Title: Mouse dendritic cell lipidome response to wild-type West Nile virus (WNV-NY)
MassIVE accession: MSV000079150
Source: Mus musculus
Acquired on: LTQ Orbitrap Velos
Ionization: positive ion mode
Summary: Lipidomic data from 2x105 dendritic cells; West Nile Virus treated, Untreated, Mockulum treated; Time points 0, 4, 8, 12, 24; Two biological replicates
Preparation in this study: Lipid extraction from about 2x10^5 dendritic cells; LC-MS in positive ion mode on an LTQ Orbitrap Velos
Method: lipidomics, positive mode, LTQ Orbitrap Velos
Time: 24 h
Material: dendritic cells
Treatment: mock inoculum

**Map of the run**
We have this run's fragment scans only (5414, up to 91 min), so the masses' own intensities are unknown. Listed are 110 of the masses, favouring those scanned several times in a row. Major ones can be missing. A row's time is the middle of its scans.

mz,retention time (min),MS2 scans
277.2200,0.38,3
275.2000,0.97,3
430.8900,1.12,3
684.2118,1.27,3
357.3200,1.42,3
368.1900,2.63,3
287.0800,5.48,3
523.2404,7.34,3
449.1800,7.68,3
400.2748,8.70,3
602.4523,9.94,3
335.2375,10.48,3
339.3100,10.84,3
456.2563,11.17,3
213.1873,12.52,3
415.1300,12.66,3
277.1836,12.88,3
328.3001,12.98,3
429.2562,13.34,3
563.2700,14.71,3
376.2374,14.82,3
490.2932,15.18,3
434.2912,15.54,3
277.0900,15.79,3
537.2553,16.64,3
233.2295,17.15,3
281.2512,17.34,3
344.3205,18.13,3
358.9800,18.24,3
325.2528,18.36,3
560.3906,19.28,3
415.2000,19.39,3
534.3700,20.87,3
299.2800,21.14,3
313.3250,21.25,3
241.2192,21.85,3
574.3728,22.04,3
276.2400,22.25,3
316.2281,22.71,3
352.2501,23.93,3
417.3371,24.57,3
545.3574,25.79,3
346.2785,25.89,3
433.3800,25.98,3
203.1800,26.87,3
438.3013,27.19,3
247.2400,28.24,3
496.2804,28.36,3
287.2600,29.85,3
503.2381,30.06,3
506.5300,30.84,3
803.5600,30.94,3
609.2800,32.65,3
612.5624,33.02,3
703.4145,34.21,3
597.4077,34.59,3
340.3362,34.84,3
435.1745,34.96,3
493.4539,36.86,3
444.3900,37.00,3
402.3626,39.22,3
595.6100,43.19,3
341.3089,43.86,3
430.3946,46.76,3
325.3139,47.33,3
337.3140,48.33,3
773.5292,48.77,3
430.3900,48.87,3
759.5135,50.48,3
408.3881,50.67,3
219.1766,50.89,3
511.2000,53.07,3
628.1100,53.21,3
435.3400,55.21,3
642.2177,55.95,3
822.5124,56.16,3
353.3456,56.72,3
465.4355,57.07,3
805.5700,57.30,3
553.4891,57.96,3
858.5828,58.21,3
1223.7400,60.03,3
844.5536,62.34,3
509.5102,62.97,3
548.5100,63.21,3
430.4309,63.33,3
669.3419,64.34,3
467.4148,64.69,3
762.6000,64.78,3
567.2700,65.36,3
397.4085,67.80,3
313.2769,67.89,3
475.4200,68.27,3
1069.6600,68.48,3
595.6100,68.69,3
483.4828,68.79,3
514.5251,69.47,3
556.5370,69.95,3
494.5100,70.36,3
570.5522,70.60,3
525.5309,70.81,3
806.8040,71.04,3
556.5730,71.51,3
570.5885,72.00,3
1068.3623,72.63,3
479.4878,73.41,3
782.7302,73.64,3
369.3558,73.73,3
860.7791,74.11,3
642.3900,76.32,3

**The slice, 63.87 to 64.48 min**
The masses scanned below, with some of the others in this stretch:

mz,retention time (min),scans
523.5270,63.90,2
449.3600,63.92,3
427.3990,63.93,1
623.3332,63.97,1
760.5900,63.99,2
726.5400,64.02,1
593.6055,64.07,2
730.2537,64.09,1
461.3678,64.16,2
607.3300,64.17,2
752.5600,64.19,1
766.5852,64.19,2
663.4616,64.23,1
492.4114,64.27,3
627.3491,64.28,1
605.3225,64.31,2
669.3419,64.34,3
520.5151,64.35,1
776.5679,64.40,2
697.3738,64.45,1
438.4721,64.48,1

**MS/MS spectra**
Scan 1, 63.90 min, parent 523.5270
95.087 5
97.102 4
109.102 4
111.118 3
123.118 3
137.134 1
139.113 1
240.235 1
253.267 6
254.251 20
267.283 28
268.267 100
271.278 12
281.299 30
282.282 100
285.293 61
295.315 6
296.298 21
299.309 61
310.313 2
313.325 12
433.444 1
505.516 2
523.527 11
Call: Tentative composition C33H67N2O2+. A better scan would help confirm this.
Assigned peaks: 95.087 = C7H11+ | 253.267 = C16H33N2+ | 254.251 = C16H32NO+ | 267.283 = C17H35N2+ | 268.267 = C17H34NO+ | 271.278 = C16H35N2O+ | 281.299 = C18H37N2+ | 282.282 = C18H36NO+ | 285.293 = C17H37N2O+ | 295.315 = C19H39N2+ | 296.298 = C19H38NO+ | 299.309 = C18H39N2O+ | 313.325 = C19H41N2O+ | 523.527 = C33H67N2O2+ precursor

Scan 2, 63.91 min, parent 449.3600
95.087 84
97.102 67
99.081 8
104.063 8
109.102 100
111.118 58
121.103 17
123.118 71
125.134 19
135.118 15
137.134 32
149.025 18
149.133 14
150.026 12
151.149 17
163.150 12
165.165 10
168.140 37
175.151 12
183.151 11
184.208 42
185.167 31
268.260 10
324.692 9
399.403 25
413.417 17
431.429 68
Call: By mass alone: 165.165 C12H21+, 163.150 C12H19+, 151.149 C11H19+, 137.134 C10H17+, 135.118 C10H15+, 125.134 C9H17+, 123.118 C9H15+, 121.103 C9H13+, 111.118 C8H15+, 109.102 C8H13+, 97.102 C7H13+, 95.087 C7H11+.

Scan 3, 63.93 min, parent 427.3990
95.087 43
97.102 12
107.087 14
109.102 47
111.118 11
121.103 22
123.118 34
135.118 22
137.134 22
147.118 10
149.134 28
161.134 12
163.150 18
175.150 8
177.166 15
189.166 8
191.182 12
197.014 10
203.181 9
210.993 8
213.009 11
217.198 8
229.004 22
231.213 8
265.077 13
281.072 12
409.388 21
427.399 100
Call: Likely formula C30H50O ([M+H]+, ion C30H51O+). Likely class: Prenol lipids.
Assigned peaks: 95.087 = C7H11+ | 97.102 = C7H13+ | 107.087 = C8H11+ | 109.102 = C8H13+ | 111.118 = C8H15+ | 121.103 = C9H13+ | 123.118 = C9H15+ | 135.118 = C10H15+ | 137.134 = C10H17+ | 147.118 = C11H15+ | 149.134 = C11H17+ | 161.134 = C12H17+ | 163.150 = C12H19+ | 175.150 = C13H19+ | 177.166 = C13H21+ | 189.166 = C14H21+ | 191.182 = C14H23+ | 203.181 = C15H23+ | 217.198 = C16H25+ | 231.213 = C17H27+ | 409.388 = C30H49+ loss of H2O | 427.399 = C30H51O+ precursor

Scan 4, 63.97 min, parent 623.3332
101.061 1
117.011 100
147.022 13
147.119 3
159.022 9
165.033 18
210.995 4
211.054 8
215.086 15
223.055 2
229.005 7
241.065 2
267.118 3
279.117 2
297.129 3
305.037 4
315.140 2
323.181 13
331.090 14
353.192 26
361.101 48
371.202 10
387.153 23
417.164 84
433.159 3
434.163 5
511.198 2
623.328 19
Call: Tentative formulas, best first: C33H53O7P2+ 0.31.

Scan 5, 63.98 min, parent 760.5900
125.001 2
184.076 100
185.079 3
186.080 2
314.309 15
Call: [M+H]+ of PC 34:1, C42H82NO8P (rule-based lipid annotation).
Assigned peaks: 184.076 = C5H15NO4P+ | 314.309 = C19H40NO2+

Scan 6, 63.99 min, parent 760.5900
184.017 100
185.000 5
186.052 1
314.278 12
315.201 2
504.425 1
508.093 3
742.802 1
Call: Tentative composition C42H83NO8P+. A better scan would help confirm this.

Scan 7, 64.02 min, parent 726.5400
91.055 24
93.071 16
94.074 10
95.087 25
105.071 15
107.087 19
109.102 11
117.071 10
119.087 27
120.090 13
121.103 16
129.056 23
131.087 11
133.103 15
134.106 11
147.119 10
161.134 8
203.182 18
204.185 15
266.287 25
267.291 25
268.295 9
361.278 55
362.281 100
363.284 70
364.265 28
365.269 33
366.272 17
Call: Tentative composition C41H75NO7P+. The selected precursor is its M+2 isotope peak.

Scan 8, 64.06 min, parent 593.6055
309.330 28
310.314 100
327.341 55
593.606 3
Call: Likely CCCCCCCCCCCCCCCCCC(=O)NCCNC(=O)CCCCCCCCCCCCCCCCC or a close isomer (C38H76N2O2, [M+H]+). Likely class: Fatty Acyls.
Assigned peaks: 309.330 = C20H41N2+ | 310.314 = C20H40NO+ | 327.341 = C20H43N2O+ | 593.606 = C38H77N2O2+ precursor

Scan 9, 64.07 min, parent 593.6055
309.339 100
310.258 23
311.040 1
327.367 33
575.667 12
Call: Tentative composition C38H77N2O2+. A better scan would help confirm this.

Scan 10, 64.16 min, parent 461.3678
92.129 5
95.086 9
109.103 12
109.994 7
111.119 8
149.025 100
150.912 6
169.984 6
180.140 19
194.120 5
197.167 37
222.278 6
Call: Composition C29H49O4+; not identified further. Likely class: Benzene and substituted derivatives. A better scan would help confirm this.
Assigned peaks: 95.086 = C7H11+ | 109.103 = C8H13+ | 111.119 = C8H15+ | 149.025 = C8H5O3+

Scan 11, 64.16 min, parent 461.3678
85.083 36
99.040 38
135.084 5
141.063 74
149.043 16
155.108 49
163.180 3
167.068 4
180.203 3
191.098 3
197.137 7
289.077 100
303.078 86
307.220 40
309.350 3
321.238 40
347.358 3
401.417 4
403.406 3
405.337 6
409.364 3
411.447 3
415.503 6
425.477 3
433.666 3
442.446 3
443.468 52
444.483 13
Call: Tentative composition C29H49O4+. A better scan would help confirm this. Some main peaks are unassigned, so the spectrum may be mixed.

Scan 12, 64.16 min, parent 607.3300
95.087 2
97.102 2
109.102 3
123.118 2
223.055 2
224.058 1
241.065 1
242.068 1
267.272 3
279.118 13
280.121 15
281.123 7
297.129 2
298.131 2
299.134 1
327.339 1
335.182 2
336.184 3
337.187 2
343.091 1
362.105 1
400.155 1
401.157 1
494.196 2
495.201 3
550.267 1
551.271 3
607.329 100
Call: By mass alone: 123.118 C9H15+, 109.102 C8H13+, 97.102 C7H13+, 95.087 C7H11+.

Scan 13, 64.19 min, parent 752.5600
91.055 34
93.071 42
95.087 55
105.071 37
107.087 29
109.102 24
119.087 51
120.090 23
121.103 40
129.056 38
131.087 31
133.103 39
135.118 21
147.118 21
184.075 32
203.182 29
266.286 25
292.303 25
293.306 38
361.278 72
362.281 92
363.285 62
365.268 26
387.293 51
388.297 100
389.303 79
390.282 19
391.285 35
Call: By mass alone: 147.118 C11H15+, 135.118 C10H15+, 133.103 C10H13+, 131.087 C10H11+, 121.103 C9H13+, 119.087 C9H11+, 109.102 C8H13+, 107.087 C8H11+, 105.071 C8H9+, 95.087 C7H11+, 93.071 C7H9+, 91.055 C7H7+.

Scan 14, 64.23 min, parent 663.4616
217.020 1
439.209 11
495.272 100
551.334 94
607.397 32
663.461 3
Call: Likely Tris(2,4-di-tert-butylphenyl)phosphate, CC(C)(C)c1ccc(OP(=O)(Oc2ccc(C(C)(C)C)cc2C(C)(C)C)Oc2ccc(C(C)(C)C)cc2C(C)(C)C)c(C(C)(C)C)c1 (C42H63O4P, [M+H]+). Likely class: Organic phosphoric acids and derivatives.
Assigned peaks: 439.209 = C26H32O4P+ | 495.272 = C30H40O4P+ | 551.334 = C34H48O4P+ | 607.397 = C38H56O4P+ loss of C4H8 | 663.461 = C42H64O4P+ precursor
Structure candidates for C42H63O4P [M+H]+, most likely first: Tris(2,4-di-tert-butylphenyl)phosphate, CC(C)(C)c1ccc(OP(=O)(Oc2ccc(C(C)(C)C)cc2C(C)(C)C)Oc2ccc(C(C)(C)C)cc2C(C)(C)C)c(C(C)(C)C)c1 0.80 | tris(3,5-ditert-butylphenyl) phosphate, CC(C)(C)c1cc(OP(=O)(Oc2cc(C(C)(C)C)cc(C(C)(C)C)c2)Oc2cc(C(C)(C)C)cc(C(C)(C)C)c2)cc(C(C)(C)C)c1 0.04 | other 0.16

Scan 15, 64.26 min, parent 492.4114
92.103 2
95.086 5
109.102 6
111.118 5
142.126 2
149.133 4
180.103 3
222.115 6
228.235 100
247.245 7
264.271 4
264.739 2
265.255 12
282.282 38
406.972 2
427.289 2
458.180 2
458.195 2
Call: By mass alone: 109.102 C8H13+, 95.086 C7H11+. Tentative formulas, best first: C30H54NO4+ 0.42.

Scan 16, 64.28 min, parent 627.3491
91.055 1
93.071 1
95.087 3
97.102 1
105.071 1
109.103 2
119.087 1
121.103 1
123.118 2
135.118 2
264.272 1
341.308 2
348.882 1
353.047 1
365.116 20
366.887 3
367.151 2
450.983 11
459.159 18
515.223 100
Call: Tentative formulas, best first: C38H47N2O6+ 0.10.

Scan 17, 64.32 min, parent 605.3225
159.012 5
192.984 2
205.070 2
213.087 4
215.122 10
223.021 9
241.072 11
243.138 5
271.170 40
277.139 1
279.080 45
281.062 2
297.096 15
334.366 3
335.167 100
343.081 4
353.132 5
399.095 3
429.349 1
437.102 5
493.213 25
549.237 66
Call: Composition C33H51O6P2+; not identified further. A better scan would help confirm this.

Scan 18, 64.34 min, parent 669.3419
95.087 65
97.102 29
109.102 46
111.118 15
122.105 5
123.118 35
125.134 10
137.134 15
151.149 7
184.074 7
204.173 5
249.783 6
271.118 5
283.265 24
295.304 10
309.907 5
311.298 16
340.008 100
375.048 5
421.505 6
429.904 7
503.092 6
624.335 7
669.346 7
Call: By mass alone: 137.134 C10H17+, 125.134 C9H17+, 123.118 C9H15+, 111.118 C8H15+, 109.102 C8H13+, 97.102 C7H13+, 95.087 C7H11+.

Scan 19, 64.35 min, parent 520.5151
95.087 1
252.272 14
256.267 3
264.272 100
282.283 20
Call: Lipid: Cer 18:1;O2/16:0 (C34H67NO3, [M+H-H2O]+).
Assigned peaks: 252.272 = C17H34N+ | 264.272 = C18H34N+ | 282.283 = C18H36NO+

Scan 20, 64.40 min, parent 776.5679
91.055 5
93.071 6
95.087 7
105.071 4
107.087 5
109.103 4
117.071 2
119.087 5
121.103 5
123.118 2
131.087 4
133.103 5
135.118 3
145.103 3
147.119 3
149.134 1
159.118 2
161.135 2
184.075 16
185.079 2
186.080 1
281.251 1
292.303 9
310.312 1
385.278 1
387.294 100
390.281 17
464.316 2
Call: Composition C45H79NO7P+; not identified further. Likely class: Glycerophospholipids.
Assigned peaks: 91.055 = C7H7+ | 93.071 = C7H9+ | 95.087 = C7H11+ | 107.087 = C8H11+ | 119.087 = C9H11+ | 121.103 = C9H13+ | 131.087 = C10H11+ | 133.103 = C10H13+ | 184.075 = C5H15NO4P+ | 292.303 = C20H38N+ | 387.294 = C25H39O3+ | 390.281 = C20H41NO4P+

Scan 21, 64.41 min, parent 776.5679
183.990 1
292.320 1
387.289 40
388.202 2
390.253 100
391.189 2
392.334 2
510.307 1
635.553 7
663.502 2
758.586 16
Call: Tentative composition C45H79NO7P+.

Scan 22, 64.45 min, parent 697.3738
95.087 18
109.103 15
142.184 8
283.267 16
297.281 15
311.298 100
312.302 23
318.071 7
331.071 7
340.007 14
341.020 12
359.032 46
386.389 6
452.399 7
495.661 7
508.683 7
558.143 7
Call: By mass alone: 109.103 C8H13+, 95.087 C7H11+.

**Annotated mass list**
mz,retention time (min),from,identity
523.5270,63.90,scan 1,tentatively C33H67N2O2+
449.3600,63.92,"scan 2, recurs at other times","unknown (perhaps background, or a peak's tail)"
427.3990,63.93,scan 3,probably C30H50O [M+H]+
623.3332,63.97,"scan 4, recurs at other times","unknown (perhaps background, or a peak's tail)"
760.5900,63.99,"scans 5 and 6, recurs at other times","PC 34:1, C42H82NO8P [M+H]+ (perhaps background, or a peak's tail)"
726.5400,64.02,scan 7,perhaps an isotope peak of C41H75NO7P+
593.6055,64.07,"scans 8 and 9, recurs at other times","likely CCCCCCCCCCCCCCCCCC(=O)NCCNC(=O)CCCCCCCCCCCCCCCCC or an isomer, C38H76N2O2 [M+H]+, usually a lab contaminant (perhaps background, or a peak's tail)"
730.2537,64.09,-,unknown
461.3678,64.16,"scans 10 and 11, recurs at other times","probably C29H49O4+ (perhaps background, or a peak's tail)"
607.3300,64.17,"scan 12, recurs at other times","unknown (perhaps background, or a peak's tail)"
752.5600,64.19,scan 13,unknown
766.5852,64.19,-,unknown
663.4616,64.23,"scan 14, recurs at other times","likely Tris(2,4-di-tert-butylphenyl)phosphate, C42H63O4P [M+H]+, usually a lab contaminant (perhaps background, or a peak's tail)"
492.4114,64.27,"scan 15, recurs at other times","unknown (perhaps background, or a peak's tail)"
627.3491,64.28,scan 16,unknown
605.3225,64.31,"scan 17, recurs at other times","probably C33H51O6P2+ (perhaps background, or a peak's tail)"
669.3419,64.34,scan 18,unknown
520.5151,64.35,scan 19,"Cer 18:1;O2/16:0, C34H67NO3 [M+H-H2O]+"
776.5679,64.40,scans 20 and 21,C45H79NO7P+
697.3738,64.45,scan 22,unknown
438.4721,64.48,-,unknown